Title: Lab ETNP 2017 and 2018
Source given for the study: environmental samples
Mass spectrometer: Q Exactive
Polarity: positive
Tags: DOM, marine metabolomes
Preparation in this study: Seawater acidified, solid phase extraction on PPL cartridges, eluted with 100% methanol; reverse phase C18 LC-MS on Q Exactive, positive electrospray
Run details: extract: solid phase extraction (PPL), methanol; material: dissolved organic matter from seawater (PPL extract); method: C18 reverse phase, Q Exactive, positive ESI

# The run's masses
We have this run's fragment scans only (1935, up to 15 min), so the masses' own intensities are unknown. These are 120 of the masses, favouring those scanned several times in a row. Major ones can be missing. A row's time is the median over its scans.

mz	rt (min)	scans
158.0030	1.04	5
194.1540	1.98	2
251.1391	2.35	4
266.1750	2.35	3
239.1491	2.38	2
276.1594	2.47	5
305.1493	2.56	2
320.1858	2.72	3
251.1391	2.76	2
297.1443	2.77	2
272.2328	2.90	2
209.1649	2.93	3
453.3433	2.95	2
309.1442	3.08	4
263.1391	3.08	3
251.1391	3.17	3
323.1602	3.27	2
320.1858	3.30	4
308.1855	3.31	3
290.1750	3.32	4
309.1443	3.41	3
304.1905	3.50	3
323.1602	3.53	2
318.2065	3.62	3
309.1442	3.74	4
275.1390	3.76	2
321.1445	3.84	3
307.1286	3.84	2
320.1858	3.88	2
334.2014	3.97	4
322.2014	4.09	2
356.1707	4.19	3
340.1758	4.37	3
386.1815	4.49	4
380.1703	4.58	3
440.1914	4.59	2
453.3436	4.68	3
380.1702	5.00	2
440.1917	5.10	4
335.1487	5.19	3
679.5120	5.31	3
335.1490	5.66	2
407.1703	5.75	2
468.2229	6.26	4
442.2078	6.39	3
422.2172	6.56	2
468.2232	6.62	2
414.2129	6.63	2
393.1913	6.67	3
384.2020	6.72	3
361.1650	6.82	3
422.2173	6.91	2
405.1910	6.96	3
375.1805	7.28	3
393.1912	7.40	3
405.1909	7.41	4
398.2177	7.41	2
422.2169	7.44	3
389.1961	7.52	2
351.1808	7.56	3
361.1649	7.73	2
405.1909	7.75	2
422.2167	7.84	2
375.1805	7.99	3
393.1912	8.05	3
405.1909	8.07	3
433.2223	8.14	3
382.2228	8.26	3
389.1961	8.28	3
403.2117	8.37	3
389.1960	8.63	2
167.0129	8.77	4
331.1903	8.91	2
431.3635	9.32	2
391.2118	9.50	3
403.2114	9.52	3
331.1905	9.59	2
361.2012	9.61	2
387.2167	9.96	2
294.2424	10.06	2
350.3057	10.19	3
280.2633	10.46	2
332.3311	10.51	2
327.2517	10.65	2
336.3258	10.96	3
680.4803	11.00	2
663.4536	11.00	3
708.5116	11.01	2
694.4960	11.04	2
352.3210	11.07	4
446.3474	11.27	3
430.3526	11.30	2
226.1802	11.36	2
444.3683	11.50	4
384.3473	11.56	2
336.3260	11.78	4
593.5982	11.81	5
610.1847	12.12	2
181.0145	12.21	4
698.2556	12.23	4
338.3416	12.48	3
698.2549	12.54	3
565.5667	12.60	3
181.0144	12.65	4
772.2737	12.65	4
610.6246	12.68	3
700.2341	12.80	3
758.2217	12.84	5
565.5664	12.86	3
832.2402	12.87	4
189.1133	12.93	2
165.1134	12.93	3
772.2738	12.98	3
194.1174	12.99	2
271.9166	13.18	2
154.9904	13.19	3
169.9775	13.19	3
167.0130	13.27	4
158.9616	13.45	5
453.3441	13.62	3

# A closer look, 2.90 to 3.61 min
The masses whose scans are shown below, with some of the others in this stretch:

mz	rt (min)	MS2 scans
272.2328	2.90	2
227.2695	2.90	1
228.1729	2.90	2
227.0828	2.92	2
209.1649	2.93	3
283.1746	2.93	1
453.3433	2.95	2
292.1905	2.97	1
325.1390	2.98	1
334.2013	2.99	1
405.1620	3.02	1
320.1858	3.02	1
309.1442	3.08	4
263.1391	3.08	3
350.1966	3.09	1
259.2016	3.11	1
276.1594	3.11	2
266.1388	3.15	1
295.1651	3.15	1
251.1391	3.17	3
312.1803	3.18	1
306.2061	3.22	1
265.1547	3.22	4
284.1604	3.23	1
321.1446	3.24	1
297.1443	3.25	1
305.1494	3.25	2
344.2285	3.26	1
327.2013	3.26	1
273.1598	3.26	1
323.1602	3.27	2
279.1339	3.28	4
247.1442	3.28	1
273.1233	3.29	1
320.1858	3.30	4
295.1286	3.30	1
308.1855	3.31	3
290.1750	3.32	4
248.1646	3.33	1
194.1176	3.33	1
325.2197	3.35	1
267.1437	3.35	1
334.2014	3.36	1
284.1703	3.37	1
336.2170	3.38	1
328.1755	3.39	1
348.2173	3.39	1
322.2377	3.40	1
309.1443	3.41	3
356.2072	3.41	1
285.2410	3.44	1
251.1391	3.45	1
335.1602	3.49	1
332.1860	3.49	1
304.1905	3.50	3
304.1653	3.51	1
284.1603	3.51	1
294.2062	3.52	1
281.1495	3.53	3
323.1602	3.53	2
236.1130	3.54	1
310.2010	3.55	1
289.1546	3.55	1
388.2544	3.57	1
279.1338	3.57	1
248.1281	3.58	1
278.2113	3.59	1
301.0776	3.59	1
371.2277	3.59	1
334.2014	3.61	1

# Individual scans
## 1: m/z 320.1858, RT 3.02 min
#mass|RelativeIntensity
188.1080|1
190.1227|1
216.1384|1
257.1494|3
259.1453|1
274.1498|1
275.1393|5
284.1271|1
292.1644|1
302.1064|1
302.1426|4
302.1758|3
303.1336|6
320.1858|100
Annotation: Best ion formula, uncertain: C18H26NO4+. A better scan would help confirm this.

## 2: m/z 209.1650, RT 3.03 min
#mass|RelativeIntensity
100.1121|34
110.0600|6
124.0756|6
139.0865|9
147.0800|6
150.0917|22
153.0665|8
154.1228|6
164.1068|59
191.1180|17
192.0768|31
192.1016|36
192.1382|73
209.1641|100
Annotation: Ion C12H21N2O+, likely [M+H]+ of C12H20N2O; structure open. Confidence 0.77.
Peak assignments: 209.1641 = C12H21N2O+ precursor | 192.1382 = C12H18NO+ (NH3 lost) | 164.1068 = C10H14NO+ (C2H7N lost) | 154.1228 = C9H16NO+ (C3H5N lost) | 150.0917 = C9H12NO+ (C3H9N lost) | 139.0865 = C7H11N2O+ (C5H10 lost) | 124.0756 = C7H10NO+ (C5H11N lost) | 110.0600 = C6H8NO+ (C6H13N lost) | 100.1121 = C6H14N+
Structure candidates for C12H20N2O [M+H]+, most likely first: 4-(6-aminohexylamino)phenol, NCCCCCCNc1ccc(O)cc1, p=25% | not listed, p=75%

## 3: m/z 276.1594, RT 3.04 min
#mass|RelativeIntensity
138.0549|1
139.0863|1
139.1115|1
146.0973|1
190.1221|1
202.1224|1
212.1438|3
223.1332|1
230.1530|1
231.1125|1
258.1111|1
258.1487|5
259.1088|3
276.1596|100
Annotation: Ion C16H22NO3+, likely [M+H]+ of C16H21NO3; structure open. Confidence 0.83.
Peak assignments: 276.1596 = C16H22NO3+ precursor | 258.1487 = C16H20NO2+ (H2O lost) | 230.1530 = C15H20NO+ (CH2O2 lost) | 223.1332 = C13H19O3+ (C3H3N lost) | 212.1438 = C15H18N+ (CH2O2 + H2O lost) | 202.1224 = C13H16NO+ (C3H6O2 lost) | 190.1221 = C12H16NO+ (C4H6O2 lost) | 146.0973 = C10H12N+ | 139.1115 = C9H15O+ | 138.0549 = C7H8NO2+
Structure candidates for C16H21NO3 [M+H]+, most likely first: O=C1CC2=C(CCCN3CCC4=CCC(O)CC423)CO1, p=10% | Annotine, CC12CC34C5CCCN3CC=CC4(O)C1CC5OC2=O, p=9% | Annotinine, CC1CC23C4CCCN2CC2OC2C13C1CC4OC1=O, p=6% | not listed, p=75%

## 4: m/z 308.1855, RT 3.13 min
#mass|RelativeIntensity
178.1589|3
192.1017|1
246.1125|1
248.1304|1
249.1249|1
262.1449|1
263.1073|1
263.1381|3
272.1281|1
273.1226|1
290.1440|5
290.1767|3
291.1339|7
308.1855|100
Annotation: Best ion formula, uncertain: C17H26NO4+. Another ion of the same compound would help confirm this.

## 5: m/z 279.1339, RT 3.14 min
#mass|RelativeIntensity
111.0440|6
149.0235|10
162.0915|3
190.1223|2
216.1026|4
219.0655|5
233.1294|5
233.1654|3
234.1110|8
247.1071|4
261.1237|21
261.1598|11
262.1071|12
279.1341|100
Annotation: Best ion formula, uncertain: C14H19N2O4+. Confidence 0.90.
Peak assignments: 279.1341 = C14H19N2O4+ precursor | 262.1071 = C14H16NO4+ (NH3 lost) | 261.1237 = C14H17N2O3+ (H2O lost) | 247.1071 = C13H15N2O3+ (CH4O lost) | 233.1294 = C13H17N2O2+ (CH2O2 lost) | 219.0655 = C12H11O4+ (C2H8N2 lost) | 216.1026 = C13H14NO2+ (CH5NO2 lost) | 190.1223 = C12H16NO+ (C2H3NO3 lost) | 162.0915 = C10H12NO+ | 149.0235 = C8H5O3+ | 111.0440 = C6H7O2+

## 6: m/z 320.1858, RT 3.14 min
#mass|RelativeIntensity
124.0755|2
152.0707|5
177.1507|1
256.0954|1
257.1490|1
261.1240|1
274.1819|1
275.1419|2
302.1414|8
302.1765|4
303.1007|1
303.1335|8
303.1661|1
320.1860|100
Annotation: Ion C18H26NO4+, likely [M+H]+ of C18H25NO4; structure open.

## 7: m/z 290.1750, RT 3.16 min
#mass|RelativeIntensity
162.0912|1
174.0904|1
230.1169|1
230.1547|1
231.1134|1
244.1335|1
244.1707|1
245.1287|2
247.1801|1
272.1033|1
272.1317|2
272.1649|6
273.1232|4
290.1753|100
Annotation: The ion is C17H24NO3+.

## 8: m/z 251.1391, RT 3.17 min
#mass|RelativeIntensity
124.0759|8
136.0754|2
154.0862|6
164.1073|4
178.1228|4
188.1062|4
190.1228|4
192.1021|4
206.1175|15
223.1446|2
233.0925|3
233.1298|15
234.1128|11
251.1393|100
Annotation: Ion C13H19N2O3+, likely [M+H]+ of C13H18N2O3; structure open. Confidence 0.70.
Peak assignments: 251.1393 = C13H19N2O3+ precursor | 234.1128 = C13H16NO3+ (NH3 lost) | 223.1446 = C12H19N2O2+ (CO lost) | 206.1175 = C12H16NO2+ (CH3NO lost) | 192.1021 = C11H14NO2+ (C2H5NO lost) | 190.1228 = C12H16NO+ (CH3NO2 lost) | 188.1062 = C12H14NO+ (CH5NO2 lost) | 178.1228 = C11H16NO+ (C2H3NO2 lost) | 164.1073 = C10H14NO+ (C3H5NO2 lost) | 154.0862 = C8H12NO2+ (C5H7NO lost) | 136.0754 = C8H10NO+ | 124.0759 = C7H10NO+

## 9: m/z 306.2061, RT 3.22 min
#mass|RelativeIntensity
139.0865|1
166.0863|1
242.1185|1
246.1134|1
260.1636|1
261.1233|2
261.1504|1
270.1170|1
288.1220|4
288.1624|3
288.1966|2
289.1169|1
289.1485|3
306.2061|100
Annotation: Best ion formula, uncertain: C18H28NO3+. This spectrum alone may not be enough to confirm it.

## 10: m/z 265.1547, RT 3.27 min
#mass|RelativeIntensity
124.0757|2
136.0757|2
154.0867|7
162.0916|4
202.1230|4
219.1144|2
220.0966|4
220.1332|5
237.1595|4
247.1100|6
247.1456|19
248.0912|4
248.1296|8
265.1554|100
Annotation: Best ion formula, uncertain: C14H21N2O3+.

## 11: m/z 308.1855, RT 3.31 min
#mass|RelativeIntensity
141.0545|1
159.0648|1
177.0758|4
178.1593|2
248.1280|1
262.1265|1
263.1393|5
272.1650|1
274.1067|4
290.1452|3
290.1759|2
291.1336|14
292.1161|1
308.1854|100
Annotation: Best ion formula, uncertain: C17H26NO4+. A better scan would help confirm this.

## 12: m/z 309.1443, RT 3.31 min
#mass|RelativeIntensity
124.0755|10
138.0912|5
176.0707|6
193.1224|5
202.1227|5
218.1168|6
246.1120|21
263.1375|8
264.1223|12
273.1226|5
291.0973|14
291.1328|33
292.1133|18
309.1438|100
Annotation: The ion is C15H21N2O5+. A better scan would help confirm this. Confidence 0.97.
Peak assignments: 309.1438 = C15H21N2O5+ precursor | 291.1328 = C15H19N2O4+ (H2O lost) | 273.1226 = C15H17N2O3+ (2 H2O lost) | 264.1223 = C14H18NO4+ (CH3NO lost) | 246.1120 = C14H16NO3+ (CH5NO2 lost) | 218.1168 = C13H16NO2+ (C2H5NO3 lost) | 202.1227 = C13H16NO+ | 193.1224 = C12H17O2+ | 176.0707 = C10H10NO2+ | 138.0912 = C8H12NO+ | 124.0755 = C7H10NO+

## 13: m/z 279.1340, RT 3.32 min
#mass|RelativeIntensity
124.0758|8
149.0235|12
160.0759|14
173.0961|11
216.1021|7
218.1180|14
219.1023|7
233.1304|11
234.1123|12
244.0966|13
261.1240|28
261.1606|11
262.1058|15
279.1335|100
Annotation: Best ion formula, uncertain: C14H19N2O4+. Confidence 0.81.
Peak assignments: 279.1335 = C14H19N2O4+ precursor | 261.1240 = C14H17N2O3+ (H2O lost) | 244.0966 = C14H14NO3+ (H2O + NH3 lost) | 234.1123 = C13H16NO3+ (CH3NO lost) | 219.1023 = C13H15O3+ (CH4N2O lost) | 218.1180 = C13H16NO2+ (CH3NO2 lost) | 216.1021 = C13H14NO2+ (CH5NO2 lost) | 173.0961 = C12H13O+ | 160.0759 = C10H10NO+ | 149.0235 = C8H5O3+ | 124.0758 = C7H10NO+

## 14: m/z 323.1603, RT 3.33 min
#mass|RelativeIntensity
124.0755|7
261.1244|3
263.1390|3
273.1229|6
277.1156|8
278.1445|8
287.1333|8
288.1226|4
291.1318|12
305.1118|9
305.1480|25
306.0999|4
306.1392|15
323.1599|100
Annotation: The ion is C16H23N2O5+. A better scan would help confirm this.

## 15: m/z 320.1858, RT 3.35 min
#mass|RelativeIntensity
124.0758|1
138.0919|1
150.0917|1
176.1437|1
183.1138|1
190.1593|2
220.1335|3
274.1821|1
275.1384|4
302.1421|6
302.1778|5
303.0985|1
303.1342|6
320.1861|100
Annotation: Best ion formula, uncertain: C18H26NO4+.

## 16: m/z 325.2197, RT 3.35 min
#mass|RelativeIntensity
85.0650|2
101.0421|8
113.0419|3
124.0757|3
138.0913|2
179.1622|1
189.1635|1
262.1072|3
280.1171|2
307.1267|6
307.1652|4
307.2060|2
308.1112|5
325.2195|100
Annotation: Best ion formula, uncertain: C19H33O2S+.

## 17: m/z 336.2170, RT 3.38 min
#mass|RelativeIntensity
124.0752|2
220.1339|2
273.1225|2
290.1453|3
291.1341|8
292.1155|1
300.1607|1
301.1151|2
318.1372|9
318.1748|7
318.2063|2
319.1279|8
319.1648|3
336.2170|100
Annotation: Best ion formula, uncertain: C19H30NO4+.

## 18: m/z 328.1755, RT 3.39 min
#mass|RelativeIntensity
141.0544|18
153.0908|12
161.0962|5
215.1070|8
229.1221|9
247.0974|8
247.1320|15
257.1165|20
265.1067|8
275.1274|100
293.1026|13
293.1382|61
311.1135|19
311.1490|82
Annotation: Ion C16H26NO6+, likely [M+NH4]+ of C16H22O6; structure open. Confidence 0.99.
Peak assignments: 311.1490 = C16H23O6+ (NH3 lost) | 293.1382 = C16H21O5+ (H2O + NH3 lost) | 275.1274 = C16H19O4+ (2 H2O + NH3 lost) | 265.1067 = C14H17O5+ | 257.1165 = C16H17O3+ | 247.1320 = C15H19O3+ | 247.0974 = C14H15O4+ | 229.1221 = C15H17O2+ | 215.1070 = C14H15O2+ | 161.0962 = C11H13O+ | 153.0908 = C9H13O2+ | 141.0544 = C7H9O3+

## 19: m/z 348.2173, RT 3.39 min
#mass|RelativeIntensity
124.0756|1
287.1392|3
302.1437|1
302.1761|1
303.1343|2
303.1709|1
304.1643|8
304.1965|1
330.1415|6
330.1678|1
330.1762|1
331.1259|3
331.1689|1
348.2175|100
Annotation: Best ion formula, uncertain: C20H30NO4+. A better scan would help confirm this.

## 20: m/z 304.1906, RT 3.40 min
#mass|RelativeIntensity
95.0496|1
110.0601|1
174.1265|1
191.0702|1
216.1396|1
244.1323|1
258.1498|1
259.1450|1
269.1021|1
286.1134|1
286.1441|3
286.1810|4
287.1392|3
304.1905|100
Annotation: Best ion formula, uncertain: C18H26NO3+.

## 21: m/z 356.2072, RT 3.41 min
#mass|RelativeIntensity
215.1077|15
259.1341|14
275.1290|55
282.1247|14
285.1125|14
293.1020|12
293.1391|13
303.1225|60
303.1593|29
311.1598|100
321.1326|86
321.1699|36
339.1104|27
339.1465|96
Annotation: Best ion formula, uncertain: C18H30NO6+.

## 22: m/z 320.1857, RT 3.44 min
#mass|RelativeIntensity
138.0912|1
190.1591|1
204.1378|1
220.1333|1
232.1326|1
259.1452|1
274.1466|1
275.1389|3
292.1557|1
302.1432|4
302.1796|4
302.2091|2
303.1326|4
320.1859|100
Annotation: Ion C18H26NO4+, likely [M+H]+ of C18H25NO4; structure open.

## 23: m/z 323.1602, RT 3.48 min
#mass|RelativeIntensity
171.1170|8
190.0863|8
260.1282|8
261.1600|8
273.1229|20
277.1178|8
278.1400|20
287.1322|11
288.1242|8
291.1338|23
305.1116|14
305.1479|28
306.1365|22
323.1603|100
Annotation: The ion is C16H23N2O5+. Confidence 0.99.
Peak assignments: 323.1603 = C16H23N2O5+ precursor | 291.1338 = C15H19N2O4+ (CH4O lost) | 288.1242 = C16H18NO4+ (H2O + NH3 lost) | 278.1400 = C15H20NO4+ (CH3NO lost) | 277.1178 = C14H17N2O4+ (C2H6O lost) | 273.1229 = C15H17N2O3+ | 261.1600 = C15H21N2O2+ (CH2O3 lost) | 260.1282 = C15H18NO3+ (CH5NO2 lost) | 190.0863 = C11H12NO2+ | 171.1170 = C13H15+

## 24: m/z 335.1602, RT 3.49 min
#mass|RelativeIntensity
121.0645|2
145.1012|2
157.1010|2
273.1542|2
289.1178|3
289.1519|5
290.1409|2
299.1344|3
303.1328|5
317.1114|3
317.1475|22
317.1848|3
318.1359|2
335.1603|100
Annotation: Best ion formula, uncertain: C17H23N2O5+. Another ion of the same compound would help confirm this.

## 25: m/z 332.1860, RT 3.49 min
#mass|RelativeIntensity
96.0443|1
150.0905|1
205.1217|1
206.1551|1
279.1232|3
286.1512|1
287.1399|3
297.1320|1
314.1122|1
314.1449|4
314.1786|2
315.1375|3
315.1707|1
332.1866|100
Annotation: Low-mass fragments fit 96.0443 C5H6NO+.

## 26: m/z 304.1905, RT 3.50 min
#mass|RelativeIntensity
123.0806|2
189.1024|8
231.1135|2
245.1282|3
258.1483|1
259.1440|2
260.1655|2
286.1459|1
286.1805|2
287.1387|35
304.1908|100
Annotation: Best ion formula, uncertain: C18H26NO3+. Another ion of the same compound would help confirm this.

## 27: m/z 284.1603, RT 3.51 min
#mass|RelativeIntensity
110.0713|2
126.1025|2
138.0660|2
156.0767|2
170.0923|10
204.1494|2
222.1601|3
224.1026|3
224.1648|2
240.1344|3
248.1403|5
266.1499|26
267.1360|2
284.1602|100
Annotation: Best ion formula, uncertain: C13H22N3O4+. Confidence 0.85.
Peak assignments: 284.1602 = C13H22N3O4+ precursor | 266.1499 = C13H20N3O3+ (H2O lost) | 248.1403 = C13H18N3O2+ (2 H2O lost) | 240.1344 = C11H18N3O3+ (C2H4O lost) | 224.1026 = C10H14N3O3+ (C3H8O lost) | 222.1601 = C12H20N3O+ (CH2O3 lost) | 204.1494 = C12H18N3+ (CH4O4 lost) | 170.0923 = C7H12N3O2+ | 156.0767 = C6H10N3O2+ | 138.0660 = C6H8N3O+ | 126.1025 = C6H12N3+ | 110.0713 = C5H8N3+

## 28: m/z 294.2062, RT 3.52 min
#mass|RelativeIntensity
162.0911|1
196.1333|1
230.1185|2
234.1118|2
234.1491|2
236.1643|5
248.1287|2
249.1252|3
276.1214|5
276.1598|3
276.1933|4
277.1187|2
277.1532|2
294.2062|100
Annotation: Ion C17H28NO3+, likely [M+H]+ of C17H27NO3; structure open.

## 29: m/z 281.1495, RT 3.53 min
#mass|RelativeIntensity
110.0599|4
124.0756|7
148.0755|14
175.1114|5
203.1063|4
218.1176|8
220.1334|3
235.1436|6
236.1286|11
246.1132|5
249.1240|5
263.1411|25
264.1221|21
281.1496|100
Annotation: Best ion formula, uncertain: C14H21N2O4+. Confidence 0.89.
Peak assignments: 281.1496 = C14H21N2O4+ precursor | 264.1221 = C14H18NO4+ (NH3 lost) | 249.1240 = C13H17N2O3+ (CH4O lost) | 246.1132 = C14H16NO3+ (H2O + NH3 lost) | 236.1286 = C13H18NO3+ (CH3NO lost) | 235.1436 = C13H19N2O2+ (CH2O2 lost) | 220.1334 = C13H18NO2+ (CH3NO2 lost) | 218.1176 = C13H16NO2+ (CH5NO2 lost) | 203.1063 = C13H15O2+ (CH6N2O2 lost) | 175.1114 = C12H15O+ | 148.0755 = C9H10NO+ | 124.0756 = C7H10NO+ | 110.0599 = C6H8NO+

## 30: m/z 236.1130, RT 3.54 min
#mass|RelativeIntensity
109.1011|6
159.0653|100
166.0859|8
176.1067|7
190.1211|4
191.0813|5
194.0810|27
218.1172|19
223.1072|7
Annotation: Likely triacetin, CC(=O)OCC(COC(C)=O)OC(C)=O (C9H14O6, [M+NH4]+). A better scan would help confirm this. Confidence 0.76.
Peak assignments: 159.0653 = C7H11O4+ (C2H7NO2 lost) | 109.1011 = C8H13+
Structure candidates for C9H14O6 [M+NH4]+, most likely first: triacetin, CC(=O)OCC(COC(C)=O)OC(C)=O, p=76% | 1,1-diacetyloxypropan-2-yl acetate, CC(=O)OC(C)C(OC(C)=O)OC(C)=O, p=4% | not listed, p=20%

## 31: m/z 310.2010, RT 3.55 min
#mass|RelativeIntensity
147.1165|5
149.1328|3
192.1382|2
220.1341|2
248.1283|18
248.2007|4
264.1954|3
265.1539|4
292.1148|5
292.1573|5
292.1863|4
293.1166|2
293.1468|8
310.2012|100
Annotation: Best ion formula, uncertain: C17H28NO4+. Another ion of the same compound would help confirm this. Confidence 0.73.
Peak assignments: 310.2012 = C17H28NO4+ precursor | 264.1954 = C16H26NO2+ (CH2O2 lost) | 248.2007 = C16H26NO+ (CH2O3 lost) | 248.1283 = C14H18NO3+ | 220.1341 = C13H18NO2+ (C4H10O2 lost) | 192.1382 = C12H18NO+ | 149.1328 = C11H17+ | 147.1165 = C11H15+

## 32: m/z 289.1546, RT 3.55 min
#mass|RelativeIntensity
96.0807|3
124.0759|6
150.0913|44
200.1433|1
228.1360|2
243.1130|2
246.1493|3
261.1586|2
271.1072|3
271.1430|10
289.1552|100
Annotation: The ion is C16H21N2O3+. Confidence 1.00.
Peak assignments: 289.1552 = C16H21N2O3+ precursor | 271.1430 = C16H19N2O2+ (H2O lost) | 246.1493 = C15H20NO2+ (HNCO lost) | 150.0913 = C9H12NO+ | 124.0759 = C7H10NO+ | 96.0807 = C6H10N+

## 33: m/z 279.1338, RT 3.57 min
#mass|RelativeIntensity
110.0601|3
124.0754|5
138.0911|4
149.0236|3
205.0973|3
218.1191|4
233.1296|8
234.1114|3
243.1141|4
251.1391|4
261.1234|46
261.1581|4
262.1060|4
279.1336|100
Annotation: The ion is C14H19N2O4+. Confidence 0.91.
Peak assignments: 279.1336 = C14H19N2O4+ precursor | 261.1234 = C14H17N2O3+ (H2O lost) | 251.1391 = C13H19N2O3+ (CO lost) | 234.1114 = C13H16NO3+ (CH3NO lost) | 205.0973 = C11H13N2O2+ (C3H6O2 lost) | 149.0236 = C8H5O3+ | 138.0911 = C8H12NO+ | 124.0754 = C7H10NO+ | 110.0601 = C6H8NO+

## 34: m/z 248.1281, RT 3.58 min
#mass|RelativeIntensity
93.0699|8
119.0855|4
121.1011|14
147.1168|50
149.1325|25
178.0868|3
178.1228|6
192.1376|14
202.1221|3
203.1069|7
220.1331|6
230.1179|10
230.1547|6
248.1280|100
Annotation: The ion is C14H18NO3+. Confidence 1.00.
Peak assignments: 248.1280 = C14H18NO3+ precursor | 230.1179 = C14H16NO2+ (H2O lost) | 220.1331 = C13H18NO2+ (CO lost) | 203.1069 = C13H15O2+ (CH3NO lost) | 202.1221 = C13H16NO+ (CH2O2 lost) | 192.1376 = C12H18NO+ (C2O2 lost) | 178.1228 = C11H16NO+ (C3H2O2 lost) | 178.0868 = C10H12NO2+ (C4H6O lost) | 149.1325 = C11H17+ (C3HNO3 lost) | 147.1168 = C11H15+ | 121.1011 = C9H13+ | 119.0855 = C9H11+ | 93.0699 = C7H9+

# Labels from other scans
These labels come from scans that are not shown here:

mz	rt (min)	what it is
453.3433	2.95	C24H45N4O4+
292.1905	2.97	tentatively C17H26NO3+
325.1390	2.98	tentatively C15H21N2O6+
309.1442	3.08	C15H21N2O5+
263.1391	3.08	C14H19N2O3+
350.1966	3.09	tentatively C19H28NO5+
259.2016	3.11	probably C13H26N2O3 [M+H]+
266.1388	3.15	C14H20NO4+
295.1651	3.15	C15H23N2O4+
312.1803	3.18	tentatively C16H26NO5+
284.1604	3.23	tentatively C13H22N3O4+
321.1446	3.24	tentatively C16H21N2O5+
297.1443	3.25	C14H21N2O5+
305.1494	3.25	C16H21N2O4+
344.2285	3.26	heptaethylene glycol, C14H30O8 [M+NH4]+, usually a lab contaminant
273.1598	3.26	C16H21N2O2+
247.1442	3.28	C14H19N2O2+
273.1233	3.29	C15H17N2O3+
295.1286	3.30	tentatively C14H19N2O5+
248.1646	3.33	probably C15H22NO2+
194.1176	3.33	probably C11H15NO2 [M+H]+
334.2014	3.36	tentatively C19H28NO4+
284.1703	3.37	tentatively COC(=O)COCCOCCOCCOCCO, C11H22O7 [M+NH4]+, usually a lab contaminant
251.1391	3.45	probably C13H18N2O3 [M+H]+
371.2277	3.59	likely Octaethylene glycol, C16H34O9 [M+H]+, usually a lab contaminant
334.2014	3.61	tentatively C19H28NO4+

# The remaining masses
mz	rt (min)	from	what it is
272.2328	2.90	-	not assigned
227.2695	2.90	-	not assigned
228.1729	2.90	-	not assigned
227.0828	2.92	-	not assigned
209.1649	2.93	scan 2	probably C12H20N2O [M+H]+
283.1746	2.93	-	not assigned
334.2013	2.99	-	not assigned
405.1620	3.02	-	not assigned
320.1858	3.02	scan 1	tentatively C18H26NO4+
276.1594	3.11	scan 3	probably C16H21NO3 [M+H]+
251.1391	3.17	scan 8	probably C13H18N2O3 [M+H]+
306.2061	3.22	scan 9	tentatively C18H28NO3+
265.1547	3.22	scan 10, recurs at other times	tentatively C14H21N2O3+ (perhaps background, or a peak's tail)
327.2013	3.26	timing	probably [M+H]+ of the molecule that gives 344.2285 (heptaethylene glycol), usually a lab contaminant
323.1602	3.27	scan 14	probably C16H23N2O5+
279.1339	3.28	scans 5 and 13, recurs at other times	tentatively C14H19N2O4+ (perhaps background, or a peak's tail)
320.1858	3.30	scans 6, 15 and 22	probably C18H25NO4 [M+H]+
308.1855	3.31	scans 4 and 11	tentatively C17H26NO4+
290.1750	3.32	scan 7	probably C17H24NO3+
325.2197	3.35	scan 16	tentatively C19H33O2S+
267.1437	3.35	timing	probably [M+H]+ of the molecule that gives 284.1703 (tentatively COC(=O)COCCOCCOCCOCCO), usually a lab contaminant
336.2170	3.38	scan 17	tentatively C19H30NO4+
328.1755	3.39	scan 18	probably C16H22O6 [M+NH4]+
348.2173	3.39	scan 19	tentatively C20H30NO4+
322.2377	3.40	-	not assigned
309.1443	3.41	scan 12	probably C15H21N2O5+
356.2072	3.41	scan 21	tentatively C18H30NO6+
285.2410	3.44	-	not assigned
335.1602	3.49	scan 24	tentatively C17H23N2O5+
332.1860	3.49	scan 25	not assigned
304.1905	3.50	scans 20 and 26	tentatively C18H26NO3+
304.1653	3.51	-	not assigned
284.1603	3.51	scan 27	tentatively C13H22N3O4+
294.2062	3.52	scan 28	probably C17H27NO3 [M+H]+
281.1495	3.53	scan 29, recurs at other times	tentatively C14H21N2O4+ (perhaps background, or a peak's tail)
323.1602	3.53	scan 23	C16H23N2O5+
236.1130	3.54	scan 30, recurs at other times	likely triacetin, C9H14O6 [M+NH4]+ (perhaps background, or a peak's tail)
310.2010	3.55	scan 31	tentatively C17H28NO4+
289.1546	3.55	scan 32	C16H21N2O3+
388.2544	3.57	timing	probably [M+NH4]+ of the molecule that gives 371.2277 (likely Octaethylene glycol), usually a lab contaminant
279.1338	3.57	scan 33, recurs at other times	C14H19N2O4+ (perhaps background, or a peak's tail)
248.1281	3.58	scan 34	C14H18NO3+
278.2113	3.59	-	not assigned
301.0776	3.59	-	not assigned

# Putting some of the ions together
- At 3.26 min, 2 masses probably come from one molecule, heptaethylene glycol (C14H30O8), usually a lab contaminant: 344.2285 [M+NH4]+ and 327.2013 [M+H]+.
- At 3.37 min, 2 masses probably come from one molecule, tentatively COC(=O)COCCOCCOCCOCCO (C11H22O7), usually a lab contaminant: 284.1703 [M+NH4]+ and 267.1437 [M+H]+.
- At 3.59 min, 2 masses probably come from one molecule, likely Octaethylene glycol (C16H34O9), usually a lab contaminant: 371.2277 [M+H]+ and 388.2544 [M+NH4]+.